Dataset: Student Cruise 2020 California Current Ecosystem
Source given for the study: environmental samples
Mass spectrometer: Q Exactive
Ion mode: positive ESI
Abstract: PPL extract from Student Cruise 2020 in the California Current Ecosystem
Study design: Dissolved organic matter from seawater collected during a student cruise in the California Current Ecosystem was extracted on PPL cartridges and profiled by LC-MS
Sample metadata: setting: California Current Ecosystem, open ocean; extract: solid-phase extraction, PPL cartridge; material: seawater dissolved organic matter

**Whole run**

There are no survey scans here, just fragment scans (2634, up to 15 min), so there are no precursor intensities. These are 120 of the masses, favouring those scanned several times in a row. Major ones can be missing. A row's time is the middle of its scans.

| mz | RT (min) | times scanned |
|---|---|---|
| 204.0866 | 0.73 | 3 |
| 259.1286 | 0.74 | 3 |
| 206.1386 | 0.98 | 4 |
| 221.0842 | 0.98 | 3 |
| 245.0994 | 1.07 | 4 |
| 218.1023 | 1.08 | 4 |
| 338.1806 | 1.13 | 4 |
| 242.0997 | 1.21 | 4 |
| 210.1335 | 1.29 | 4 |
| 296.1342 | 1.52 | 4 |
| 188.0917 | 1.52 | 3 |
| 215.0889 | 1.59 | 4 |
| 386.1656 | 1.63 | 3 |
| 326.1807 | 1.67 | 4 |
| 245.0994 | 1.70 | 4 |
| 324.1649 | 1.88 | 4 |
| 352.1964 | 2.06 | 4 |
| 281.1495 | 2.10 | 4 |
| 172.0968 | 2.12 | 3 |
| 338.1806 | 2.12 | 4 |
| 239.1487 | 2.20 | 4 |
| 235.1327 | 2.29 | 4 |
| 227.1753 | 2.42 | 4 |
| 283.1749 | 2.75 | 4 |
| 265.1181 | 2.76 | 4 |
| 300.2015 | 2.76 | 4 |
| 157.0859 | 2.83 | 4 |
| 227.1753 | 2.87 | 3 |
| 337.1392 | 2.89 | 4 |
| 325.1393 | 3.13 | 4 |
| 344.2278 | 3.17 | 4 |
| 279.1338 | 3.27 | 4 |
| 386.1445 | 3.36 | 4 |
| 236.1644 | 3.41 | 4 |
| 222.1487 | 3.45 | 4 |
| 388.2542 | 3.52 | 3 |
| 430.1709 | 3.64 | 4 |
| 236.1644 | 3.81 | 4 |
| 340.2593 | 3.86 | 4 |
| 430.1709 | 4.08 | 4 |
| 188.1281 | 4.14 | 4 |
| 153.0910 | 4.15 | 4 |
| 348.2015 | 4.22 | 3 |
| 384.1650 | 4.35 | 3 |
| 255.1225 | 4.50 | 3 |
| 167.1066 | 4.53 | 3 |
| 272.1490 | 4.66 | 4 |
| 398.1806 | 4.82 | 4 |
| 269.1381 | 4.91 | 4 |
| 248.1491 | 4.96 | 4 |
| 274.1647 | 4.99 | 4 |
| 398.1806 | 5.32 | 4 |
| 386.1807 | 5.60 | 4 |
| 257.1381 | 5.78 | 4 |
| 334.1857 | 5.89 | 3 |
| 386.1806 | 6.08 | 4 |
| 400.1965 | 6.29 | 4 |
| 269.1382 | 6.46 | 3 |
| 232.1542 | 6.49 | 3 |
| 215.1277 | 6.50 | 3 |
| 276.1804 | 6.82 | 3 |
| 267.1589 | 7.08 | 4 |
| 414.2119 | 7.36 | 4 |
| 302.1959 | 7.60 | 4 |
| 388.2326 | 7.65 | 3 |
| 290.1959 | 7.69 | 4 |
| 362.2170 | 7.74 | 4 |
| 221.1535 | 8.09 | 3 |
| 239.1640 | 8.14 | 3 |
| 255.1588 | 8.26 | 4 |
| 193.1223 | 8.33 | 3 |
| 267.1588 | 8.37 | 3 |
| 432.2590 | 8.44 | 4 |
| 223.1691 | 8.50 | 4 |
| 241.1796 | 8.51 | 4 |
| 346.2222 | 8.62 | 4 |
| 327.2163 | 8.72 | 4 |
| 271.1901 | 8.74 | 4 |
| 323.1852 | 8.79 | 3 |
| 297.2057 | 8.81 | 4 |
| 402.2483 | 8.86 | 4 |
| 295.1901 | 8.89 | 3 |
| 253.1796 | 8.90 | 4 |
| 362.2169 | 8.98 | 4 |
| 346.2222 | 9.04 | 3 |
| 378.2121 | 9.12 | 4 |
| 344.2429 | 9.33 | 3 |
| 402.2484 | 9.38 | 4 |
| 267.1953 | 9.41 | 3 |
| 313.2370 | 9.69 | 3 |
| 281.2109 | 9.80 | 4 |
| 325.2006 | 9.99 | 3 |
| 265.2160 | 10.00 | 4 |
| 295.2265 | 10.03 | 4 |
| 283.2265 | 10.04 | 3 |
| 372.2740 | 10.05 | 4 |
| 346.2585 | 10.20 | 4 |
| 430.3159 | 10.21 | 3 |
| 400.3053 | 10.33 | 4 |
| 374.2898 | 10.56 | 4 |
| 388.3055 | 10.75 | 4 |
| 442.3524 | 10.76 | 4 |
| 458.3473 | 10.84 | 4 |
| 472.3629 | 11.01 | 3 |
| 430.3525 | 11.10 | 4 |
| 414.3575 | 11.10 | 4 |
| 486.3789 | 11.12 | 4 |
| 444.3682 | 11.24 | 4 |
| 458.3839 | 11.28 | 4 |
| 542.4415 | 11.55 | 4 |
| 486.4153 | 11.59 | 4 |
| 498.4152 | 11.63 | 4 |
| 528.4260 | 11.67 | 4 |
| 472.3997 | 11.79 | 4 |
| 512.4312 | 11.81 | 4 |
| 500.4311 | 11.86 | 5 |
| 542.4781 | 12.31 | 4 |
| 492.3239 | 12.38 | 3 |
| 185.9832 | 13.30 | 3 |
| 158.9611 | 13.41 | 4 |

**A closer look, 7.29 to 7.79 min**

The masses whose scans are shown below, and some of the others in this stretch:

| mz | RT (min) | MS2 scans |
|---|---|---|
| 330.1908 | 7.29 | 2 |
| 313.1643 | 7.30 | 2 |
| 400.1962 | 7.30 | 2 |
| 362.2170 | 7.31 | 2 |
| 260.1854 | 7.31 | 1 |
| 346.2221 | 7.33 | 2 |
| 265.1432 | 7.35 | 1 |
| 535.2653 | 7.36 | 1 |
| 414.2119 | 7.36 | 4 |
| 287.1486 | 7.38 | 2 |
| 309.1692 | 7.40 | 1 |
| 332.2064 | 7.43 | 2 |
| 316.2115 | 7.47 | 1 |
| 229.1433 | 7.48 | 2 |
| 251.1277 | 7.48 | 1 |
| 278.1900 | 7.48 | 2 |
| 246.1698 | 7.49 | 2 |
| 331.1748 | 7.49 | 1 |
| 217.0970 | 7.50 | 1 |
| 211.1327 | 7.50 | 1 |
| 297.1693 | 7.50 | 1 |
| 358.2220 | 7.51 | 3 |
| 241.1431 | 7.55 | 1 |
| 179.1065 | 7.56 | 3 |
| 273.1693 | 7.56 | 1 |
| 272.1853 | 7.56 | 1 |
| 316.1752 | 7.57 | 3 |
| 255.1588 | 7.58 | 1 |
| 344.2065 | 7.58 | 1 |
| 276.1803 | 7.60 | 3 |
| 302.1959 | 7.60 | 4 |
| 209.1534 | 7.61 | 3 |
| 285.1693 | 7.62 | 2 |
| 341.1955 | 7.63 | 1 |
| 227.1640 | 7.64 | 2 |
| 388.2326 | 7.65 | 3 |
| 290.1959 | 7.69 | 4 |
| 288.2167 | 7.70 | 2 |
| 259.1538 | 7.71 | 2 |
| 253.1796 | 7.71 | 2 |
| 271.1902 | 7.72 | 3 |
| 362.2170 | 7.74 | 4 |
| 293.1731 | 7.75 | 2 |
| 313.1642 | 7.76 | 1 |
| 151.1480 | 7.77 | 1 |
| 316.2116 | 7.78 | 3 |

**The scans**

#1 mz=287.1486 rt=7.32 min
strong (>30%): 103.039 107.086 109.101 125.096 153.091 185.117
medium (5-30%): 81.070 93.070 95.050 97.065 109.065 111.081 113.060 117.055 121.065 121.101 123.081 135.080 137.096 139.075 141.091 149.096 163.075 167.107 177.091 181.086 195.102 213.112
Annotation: Ion formula C14H23O6+; adduct and structure open.
Assigned peaks: 81.070 C6H9+; 93.070 C7H9+; 95.050 C6H7O+; 97.065 C6H9O+; 103.039 C4H7O3+; 107.086 C8H11+; 109.065 C7H9O+; 109.101 C8H13+; 111.081 C7H11O+; 113.060 C6H9O2+; 117.055 C5H9O3+; 121.065 C8H9O+; 125.096 C8H13O+; 135.080 C9H11O+; 139.075 C8H11O2+; 141.091 C8H13O2+; 149.096 C10H13O+; 153.091 C9H13O2+; 167.107 C10H15O2+; 177.091 C11H13O2+; 181.086 C10H13O3+; 185.117 C10H17O3+; 195.102 C11H15O3+ loss of C3H8O3; 213.112 C11H17O4+ loss of C3H6O2

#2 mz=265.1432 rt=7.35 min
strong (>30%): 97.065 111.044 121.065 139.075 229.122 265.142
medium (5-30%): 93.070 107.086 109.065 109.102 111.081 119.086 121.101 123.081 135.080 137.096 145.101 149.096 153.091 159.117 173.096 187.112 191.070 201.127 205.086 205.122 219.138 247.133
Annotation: Ion formula C15H21O4+; adduct and structure open.
Assigned peaks: 93.070 C7H9+; 97.065 C6H9O+; 107.086 C8H11+; 109.065 C7H9O+; 109.102 C8H13+; 111.044 C6H7O2+; 111.081 C7H11O+; 119.086 C9H11+; 121.065 C8H9O+; 135.080 C9H11O+; 139.075 C8H11O2+; 145.101 C11H13+; 149.096 C10H13O+; 153.091 C9H13O2+; 159.117 C12H15+; 173.096 C12H13O+ loss of C3H8O3; 187.112 C13H15O+ loss of C2H6O3; 191.070 C11H11O3+ loss of C4H10O; 201.127 C14H17O+ loss of CH2O2 + H2O; 205.086 C12H13O3+ loss of C3H8O; 205.122 C13H17O2+ loss of C2H4O2; 219.138 C14H19O2+ loss of CH2O2; 229.122 C15H17O2+ loss of 2 H2O; 247.133 C15H19O3+ loss of H2O; 265.142 precursor

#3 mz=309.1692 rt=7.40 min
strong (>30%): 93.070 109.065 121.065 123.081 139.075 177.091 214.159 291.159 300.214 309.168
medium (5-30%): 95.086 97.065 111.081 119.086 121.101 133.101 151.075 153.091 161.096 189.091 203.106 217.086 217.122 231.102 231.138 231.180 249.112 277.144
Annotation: Best ion formula, uncertain: C17H25O5+.
Assigned peaks: 93.070 C7H9+; 95.086 C7H11+; 97.065 C6H9O+; 109.065 C7H9O+; 111.081 C7H11O+; 119.086 C9H11+; 121.065 C8H9O+; 139.075 C8H11O2+; 151.075 C9H11O2+; 153.091 C9H13O2+; 161.096 C11H13O+; 177.091 C11H13O2+; 189.091 C12H13O2+; 203.106 C13H15O2+; 217.122 C14H17O2+ loss of C3H8O3; 231.102 C14H15O3+; 231.138 C15H19O2+ loss of C2H6O3; 249.112 C14H17O4+ loss of C3H8O; 277.144 C16H21O4+ loss of CH4O; 291.159 C17H23O4+ loss of H2O; 309.168 precursor

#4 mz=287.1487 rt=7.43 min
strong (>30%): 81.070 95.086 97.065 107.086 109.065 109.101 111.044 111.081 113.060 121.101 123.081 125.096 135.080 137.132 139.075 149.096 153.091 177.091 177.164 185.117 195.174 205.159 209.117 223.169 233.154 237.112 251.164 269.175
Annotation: Best ion formula, uncertain: C14H23O6+.
Assigned peaks: 81.070 C6H9+; 95.086 C7H11+; 97.065 C6H9O+; 107.086 C8H11+; 109.065 C7H9O+; 109.101 C8H13+; 111.044 C6H7O2+; 111.081 C7H11O+; 113.060 C6H9O2+; 125.096 C8H13O+; 135.080 C9H11O+; 137.132 C10H17+; 139.075 C8H11O2+; 149.096 C10H13O+; 153.091 C9H13O2+; 177.091 C11H13O2+; 185.117 C10H17O3+; 209.117 C12H17O3+ loss of C2H6O3; 237.112 C13H17O4+

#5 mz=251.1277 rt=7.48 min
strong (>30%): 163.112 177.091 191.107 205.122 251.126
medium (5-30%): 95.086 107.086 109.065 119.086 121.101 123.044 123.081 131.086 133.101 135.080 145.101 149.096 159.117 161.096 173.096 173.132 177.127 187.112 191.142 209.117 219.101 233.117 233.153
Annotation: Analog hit: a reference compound | CC(C(=O)O)=C1CCC2(C)CCC(=O)C(C)C2C1=O | [M+H]+ | delta -14.0157 | -CH2. So [M+H]+ of C14H18O4. The link is tentative.
Assigned peaks: 95.086 C7H11+; 107.086 C8H11+; 109.065 C7H9O+; 119.086 C9H11+; 131.086 C10H11+; 135.080 C9H11O+; 145.101 C11H13+; 149.096 C10H13O+; 159.117 C12H15+ loss of C2H4O4; 161.096 C11H13O+ loss of C3H6O3; 163.112 C11H15O+ loss of C3H4O3; 173.096 C12H13O+ loss of C2H6O3; 173.132 C13H17+ loss of CH2O4; 177.091 C11H13O2+ loss of C3H6O2; 177.127 C12H17O+ loss of C2H2O3; 187.112 C13H15O+ loss of CH2O2 + H2O; 191.107 C12H15O2+ loss of C2H4O2; 205.122 C13H17O2+ loss of CH2O2; 233.117 C14H17O3+ loss of H2O; 251.126 precursor

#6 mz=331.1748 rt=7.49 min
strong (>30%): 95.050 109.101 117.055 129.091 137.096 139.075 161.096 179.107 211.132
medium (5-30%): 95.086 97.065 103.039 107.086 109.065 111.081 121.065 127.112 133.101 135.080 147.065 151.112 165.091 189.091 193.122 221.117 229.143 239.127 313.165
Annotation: Likely formula C16H26O7 ([M+H]+, ion C16H27O7+).
Assigned peaks: 95.050 C6H7O+; 95.086 C7H11+; 97.065 C6H9O+; 103.039 C4H7O3+; 107.086 C8H11+; 109.065 C7H9O+; 109.101 C8H13+; 111.081 C7H11O+; 117.055 C5H9O3+; 121.065 C8H9O+; 127.112 C8H15O+; 129.091 C7H13O2+; 135.080 C9H11O+; 139.075 C8H11O2+; 147.065 C6H11O4+; 151.112 C10H15O+; 161.096 C11H13O+; 165.091 C10H13O2+; 179.107 C11H15O2+; 193.122 C12H17O2+; 211.132 C12H19O3+; 221.117 C13H17O3+; 229.143 C12H21O4+; 313.165 C16H25O6+ loss of H2O

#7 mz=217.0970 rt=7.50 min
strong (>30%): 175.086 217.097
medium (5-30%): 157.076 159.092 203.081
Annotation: Likely formula C12H12N2O2 ([M+H]+, ion C12H13N2O2+).
Assigned peaks: 157.076 C10H9N2+ loss of C2H4O2; 159.092 C10H11N2+ loss of C2H2O2; 175.086 C10H11N2O+ loss of C2H2O; 203.081 C11H11N2O2+ loss of CH2; 217.097 precursor

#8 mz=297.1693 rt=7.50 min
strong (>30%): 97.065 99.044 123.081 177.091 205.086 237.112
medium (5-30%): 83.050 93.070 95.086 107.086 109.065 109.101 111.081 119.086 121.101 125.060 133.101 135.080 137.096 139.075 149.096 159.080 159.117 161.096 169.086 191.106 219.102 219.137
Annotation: Ion formula C16H25O5+; adduct and structure open.
Assigned peaks: 83.050 C5H7O+; 93.070 C7H9+; 95.086 C7H11+; 97.065 C6H9O+; 99.044 C5H7O2+; 107.086 C8H11+; 109.065 C7H9O+; 109.101 C8H13+; 111.081 C7H11O+; 119.086 C9H11+; 125.060 C7H9O2+; 135.080 C9H11O+; 139.075 C8H11O2+; 149.096 C10H13O+; 159.080 C11H11O+; 159.117 C12H15+; 161.096 C11H13O+; 169.086 C9H13O3+; 177.091 C11H13O2+; 191.106 C12H15O2+; 219.102 C13H15O3+; 219.137 C14H19O2+ loss of C2H6O3; 237.112 C13H17O4+ loss of C3H8O

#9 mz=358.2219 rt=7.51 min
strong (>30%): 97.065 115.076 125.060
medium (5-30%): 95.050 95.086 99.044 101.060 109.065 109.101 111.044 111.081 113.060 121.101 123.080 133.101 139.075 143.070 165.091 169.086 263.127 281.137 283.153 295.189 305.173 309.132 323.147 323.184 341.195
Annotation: Ion formula C18H32NO6+; adduct and structure open.
Assigned peaks: 95.050 C6H7O+; 95.086 C7H11+; 97.065 C6H9O+; 99.044 C5H7O2+; 101.060 C5H9O2+; 109.065 C7H9O+; 109.101 C8H13+; 111.044 C6H7O2+; 111.081 C7H11O+; 113.060 C6H9O2+; 115.076 C6H11O2+; 125.060 C7H9O2+; 139.075 C8H11O2+; 143.070 C7H11O3+; 165.091 C10H13O2+; 169.086 C9H13O3+; 283.153 C15H23O5+ loss of C3H9NO

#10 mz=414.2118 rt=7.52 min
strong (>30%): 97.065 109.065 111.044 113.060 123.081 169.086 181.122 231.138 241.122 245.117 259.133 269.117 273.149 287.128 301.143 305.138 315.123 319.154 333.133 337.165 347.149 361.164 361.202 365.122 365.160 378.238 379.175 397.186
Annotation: Likely formula C20H28O8 ([M+NH4]+, ion C20H32NO8+).
Assigned peaks: 97.065 C6H9O+; 109.065 C7H9O+; 111.044 C6H7O2+; 113.060 C6H9O2+; 169.086 C9H13O3+; 181.122 C11H17O2+; 231.138 C15H19O2+; 269.117 C17H17O3+; 273.149 C17H21O3+; 287.128 C17H19O4+; 301.143 C18H21O4+; 305.138 C17H21O5+; 315.123 C18H19O5+; 319.154 C18H23O5+; 333.133 C18H21O6+; 337.165 C18H25O6+ loss of C2H7NO2; 347.149 C19H23O6+; 365.160 C19H25O7+; 379.175 C20H27O7+ loss of H2O + NH3; 397.186 C20H29O8+ loss of NH3

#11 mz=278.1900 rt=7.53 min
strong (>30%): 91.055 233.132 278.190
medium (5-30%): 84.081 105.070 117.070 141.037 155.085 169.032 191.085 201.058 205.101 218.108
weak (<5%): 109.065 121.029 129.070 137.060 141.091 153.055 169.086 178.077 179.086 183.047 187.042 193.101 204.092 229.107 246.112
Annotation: Ion formula C20H24N+; adduct and structure open. Class: Dibenzocycloheptenes.
Assigned peaks: 84.081 C5H10N+; 91.055 C7H7+; 105.070 C8H9+; 117.070 C9H9+; 129.070 C10H9+; 155.085 C12H11+; 179.086 C14H11+ loss of C6H13N; 191.085 C15H11+ loss of C5H13N; 205.101 C16H13+ loss of C4H11N; 233.132 C18H17+ loss of C2H7N; 278.190 precursor

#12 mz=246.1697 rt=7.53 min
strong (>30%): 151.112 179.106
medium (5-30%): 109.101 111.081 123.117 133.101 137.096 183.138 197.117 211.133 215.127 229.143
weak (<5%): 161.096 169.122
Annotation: Ion formula C12H24NO4+; adduct and structure open.
Assigned peaks: 109.101 C8H13+; 111.081 C7H11O+; 123.117 C9H15+; 151.112 C10H15O+; 169.122 C10H17O2+ loss of C2H7NO2; 179.106 C11H15O2+; 183.138 C11H19O2+ loss of CH5NO2; 197.117 C11H17O3+; 211.133 C12H19O3+ loss of H2O + NH3; 215.127 C11H19O4+ loss of CH5N; 229.143 C12H21O4+ loss of NH3

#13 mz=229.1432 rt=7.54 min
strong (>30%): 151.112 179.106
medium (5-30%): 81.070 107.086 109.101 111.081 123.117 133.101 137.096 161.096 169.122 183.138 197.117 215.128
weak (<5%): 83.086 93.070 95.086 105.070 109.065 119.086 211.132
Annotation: Ion formula C12H21O4+; adduct and structure open.
Assigned peaks: 81.070 C6H9+; 107.086 C8H11+; 109.065 C7H9O+; 109.101 C8H13+; 111.081 C7H11O+; 123.117 C9H15+; 151.112 C10H15O+ loss of C2H6O3; 161.096 C11H13O+; 169.122 C10H17O2+ loss of C2H4O2; 179.106 C11H15O2+; 183.138 C11H19O2+ loss of CH2O2; 197.117 C11H17O3+ loss of CH4O; 215.128 C11H19O4+ loss of CH2

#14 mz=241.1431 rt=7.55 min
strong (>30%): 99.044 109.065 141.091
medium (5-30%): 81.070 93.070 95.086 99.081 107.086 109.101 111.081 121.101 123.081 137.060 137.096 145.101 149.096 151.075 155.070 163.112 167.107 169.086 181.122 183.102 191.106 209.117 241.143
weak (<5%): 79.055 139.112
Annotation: Ion formula C13H21O4+; adduct and structure open.
Assigned peaks: 79.055 C6H7+; 81.070 C6H9+; 93.070 C7H9+; 95.086 C7H11+; 99.044 C5H7O2+; 99.081 C6H11O+; 107.086 C8H11+; 109.065 C7H9O+; 109.101 C8H13+; 111.081 C7H11O+; 137.060 C8H9O2+; 139.112 C9H15O+; 141.091 C8H13O2+; 145.101 C11H13+; 149.096 C10H13O+ loss of C3H8O3; 151.075 C9H11O2+ loss of C4H10O2; 155.070 C8H11O3+ loss of C5H10O; 163.112 C11H15O+ loss of C2H6O3; 167.107 C10H15O2+ loss of C3H6O2; 169.086 C9H13O3+ loss of C4H8O; 181.122 C11H17O2+ loss of C2H4O2; 183.102 C10H15O3+ loss of C3H6O; 191.106 C12H15O2+; 209.117 C12H17O3+ loss of CH4O; 241.143 precursor

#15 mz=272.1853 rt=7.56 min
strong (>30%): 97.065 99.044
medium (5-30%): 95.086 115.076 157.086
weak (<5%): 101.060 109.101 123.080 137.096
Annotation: Ion formula C14H26NO4+; adduct and structure open.
Assigned peaks: 95.086 C7H11+; 97.065 C6H9O+; 99.044 C5H7O2+; 101.060 C5H9O2+; 115.076 C6H11O2+; 157.086 C8H13O3+

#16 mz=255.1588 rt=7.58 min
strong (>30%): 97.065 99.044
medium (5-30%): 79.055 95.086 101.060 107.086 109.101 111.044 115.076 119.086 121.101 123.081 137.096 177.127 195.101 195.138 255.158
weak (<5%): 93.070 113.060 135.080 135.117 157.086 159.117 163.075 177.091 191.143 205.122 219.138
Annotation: Ion formula C14H23O4+; adduct and structure open.
Assigned peaks: 79.055 C6H7+; 93.070 C7H9+; 95.086 C7H11+; 97.065 C6H9O+; 99.044 C5H7O2+; 101.060 C5H9O2+; 107.086 C8H11+; 109.101 C8H13+; 111.044 C6H7O2+; 115.076 C6H11O2+; 119.086 C9H11+; 135.080 C9H11O+; 135.117 C10H15+; 157.086 C8H13O3+ loss of C6H10O; 159.117 C12H15+; 177.127 C12H17O+ loss of C2H6O3; 191.143 C13H19O+ loss of CH2O2 + H2O; 195.101 C11H15O3+ loss of C3H8O; 195.138 C12H19O2+ loss of C2H4O2; 205.122 C13H17O2+; 255.158 precursor

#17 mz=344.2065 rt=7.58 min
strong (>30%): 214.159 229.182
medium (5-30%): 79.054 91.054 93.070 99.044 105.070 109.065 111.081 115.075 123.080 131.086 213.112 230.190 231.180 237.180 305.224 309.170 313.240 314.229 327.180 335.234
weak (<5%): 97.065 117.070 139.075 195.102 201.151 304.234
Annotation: Best ion formula, uncertain: C17H30NO6+.
Assigned peaks: 79.054 C6H7+; 91.054 C7H7+; 93.070 C7H9+; 97.065 C6H9O+; 99.044 C5H7O2+; 105.070 C8H9+; 109.065 C7H9O+; 111.081 C7H11O+; 115.075 C6H11O2+; 117.070 C9H9+; 131.086 C10H11+; 139.075 C8H11O2+; 195.102 C11H15O3+; 213.112 C11H17O4+; 214.159 C15H20N+; 229.182 C16H23N+•; 230.190 C16H24N+; 309.170 C17H25O5+ loss of H2O + NH3; 327.180 C17H27O6+ loss of NH3

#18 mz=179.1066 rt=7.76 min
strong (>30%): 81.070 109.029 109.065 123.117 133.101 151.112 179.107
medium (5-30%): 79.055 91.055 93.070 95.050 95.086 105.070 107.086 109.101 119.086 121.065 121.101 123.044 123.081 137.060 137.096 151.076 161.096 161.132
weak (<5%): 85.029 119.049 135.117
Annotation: Ion formula C11H15O2+; adduct and structure open.
Assigned peaks: 79.055 C6H7+; 81.070 C6H9+ loss of C5H6O2; 91.055 C7H7+ loss of C4H8O2; 93.070 C7H9+ loss of C4H6O2; 95.050 C6H7O+ loss of C5H8O; 95.086 C7H11+ loss of C4H4O2; 105.070 C8H9+ loss of C3H6O2; 107.086 C8H11+ loss of C3H4O2; 109.029 C6H5O2+ loss of C5H10; 109.065 C7H9O+ loss of C4H6O; 109.101 C8H13+ loss of C3H2O2; 119.086 C9H11+ loss of C2H4O2; 121.065 C8H9O+ loss of C3H6O; 123.044 C7H7O2+ loss of C4H8; 123.117 C9H15+ loss of C2O2; 137.060 C8H9O2+ loss of C3H6; 151.076 C9H11O2+ loss of C2H4; 151.112 C10H15O+ loss of CO; 161.096 C11H13O+ loss of H2O; 179.107 precursor

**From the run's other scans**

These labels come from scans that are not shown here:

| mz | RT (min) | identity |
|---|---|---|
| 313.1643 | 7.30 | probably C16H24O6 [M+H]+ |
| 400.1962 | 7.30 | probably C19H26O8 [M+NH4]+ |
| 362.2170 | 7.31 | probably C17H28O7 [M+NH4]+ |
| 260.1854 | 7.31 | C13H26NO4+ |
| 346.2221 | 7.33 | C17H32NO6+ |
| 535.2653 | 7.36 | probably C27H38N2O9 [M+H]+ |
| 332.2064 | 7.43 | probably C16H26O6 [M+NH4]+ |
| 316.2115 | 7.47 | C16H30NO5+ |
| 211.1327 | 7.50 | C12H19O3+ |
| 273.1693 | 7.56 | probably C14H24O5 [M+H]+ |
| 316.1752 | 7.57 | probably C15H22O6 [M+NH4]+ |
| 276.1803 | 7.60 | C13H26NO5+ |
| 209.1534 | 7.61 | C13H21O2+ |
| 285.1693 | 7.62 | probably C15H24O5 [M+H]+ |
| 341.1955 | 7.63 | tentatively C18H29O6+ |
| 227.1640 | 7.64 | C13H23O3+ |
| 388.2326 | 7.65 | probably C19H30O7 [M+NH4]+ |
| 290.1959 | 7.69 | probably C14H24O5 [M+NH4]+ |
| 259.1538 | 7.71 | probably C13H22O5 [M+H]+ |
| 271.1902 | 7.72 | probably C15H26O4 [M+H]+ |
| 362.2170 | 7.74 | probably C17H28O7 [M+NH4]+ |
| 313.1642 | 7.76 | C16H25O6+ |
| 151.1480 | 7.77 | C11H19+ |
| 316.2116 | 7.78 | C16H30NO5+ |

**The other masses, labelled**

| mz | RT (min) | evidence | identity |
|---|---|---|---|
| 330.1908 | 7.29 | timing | probably [M+NH4]+ of the molecule that gives 313.1643 (C16H24O6) |
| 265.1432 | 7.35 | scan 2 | C15H21O4+ |
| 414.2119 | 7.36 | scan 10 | probably C20H28O8 [M+NH4]+ |
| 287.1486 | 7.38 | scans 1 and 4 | C14H23O6+ |
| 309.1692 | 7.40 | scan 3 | tentatively C17H25O5+ |
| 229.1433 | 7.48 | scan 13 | C12H21O4+ |
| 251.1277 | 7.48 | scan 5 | probably C14H18O4 [M+H]+ |
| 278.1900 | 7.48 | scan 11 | C20H24N+ |
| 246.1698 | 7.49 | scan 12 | C12H24NO4+ |
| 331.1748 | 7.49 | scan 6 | probably C16H26O7 [M+H]+ |
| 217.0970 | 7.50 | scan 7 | probably C12H12N2O2 [M+H]+ |
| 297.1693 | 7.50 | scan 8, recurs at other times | C16H25O5+ (perhaps background, or a peak's tail) |
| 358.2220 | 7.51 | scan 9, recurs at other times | C18H32NO6+ (perhaps background, or a peak's tail) |
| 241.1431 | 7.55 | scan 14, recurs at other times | C13H21O4+ (perhaps background, or a peak's tail) |
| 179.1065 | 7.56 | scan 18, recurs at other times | C11H15O2+ (perhaps background, or a peak's tail) |
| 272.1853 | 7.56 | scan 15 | C14H26NO4+ |
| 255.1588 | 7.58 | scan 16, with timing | probably [M+H-H2O]+ of the molecule that gives 273.1693 (C14H24O5) |
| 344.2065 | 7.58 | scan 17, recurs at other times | tentatively C17H30NO6+ (perhaps background, or a peak's tail) |
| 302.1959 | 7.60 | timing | probably [M+NH4]+ of the molecule that gives 285.1693 (C15H24O5) |
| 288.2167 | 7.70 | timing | probably [M+NH4]+ of the molecule that gives 271.1902 (C15H26O4) |
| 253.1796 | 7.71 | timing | probably [M+H-H2O]+ of the molecule that gives 271.1902 (C15H26O4) |
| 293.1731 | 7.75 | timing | probably [M+Na]+ of the molecule that gives 271.1902 (C15H26O4) |

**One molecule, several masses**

- At 7.30 min, 2 masses probably come from one molecule, C16H24O6: 313.1643 [M+H]+ and 330.1908 [M+NH4]+.
- At 7.56 min, 2 masses probably come from one molecule, C14H24O5: 273.1693 [M+H]+ and 255.1588 [M+H-H2O]+.
- At 7.62 min, 2 masses probably come from one molecule, C15H24O5: 285.1693 [M+H]+ and 302.1959 [M+NH4]+.
- At 7.72 min, 4 masses probably come from one molecule, C15H26O4: 271.1902 [M+H]+, 293.1731 [M+Na]+, 288.2167 [M+NH4]+ and 253.1796 [M+H-H2O]+.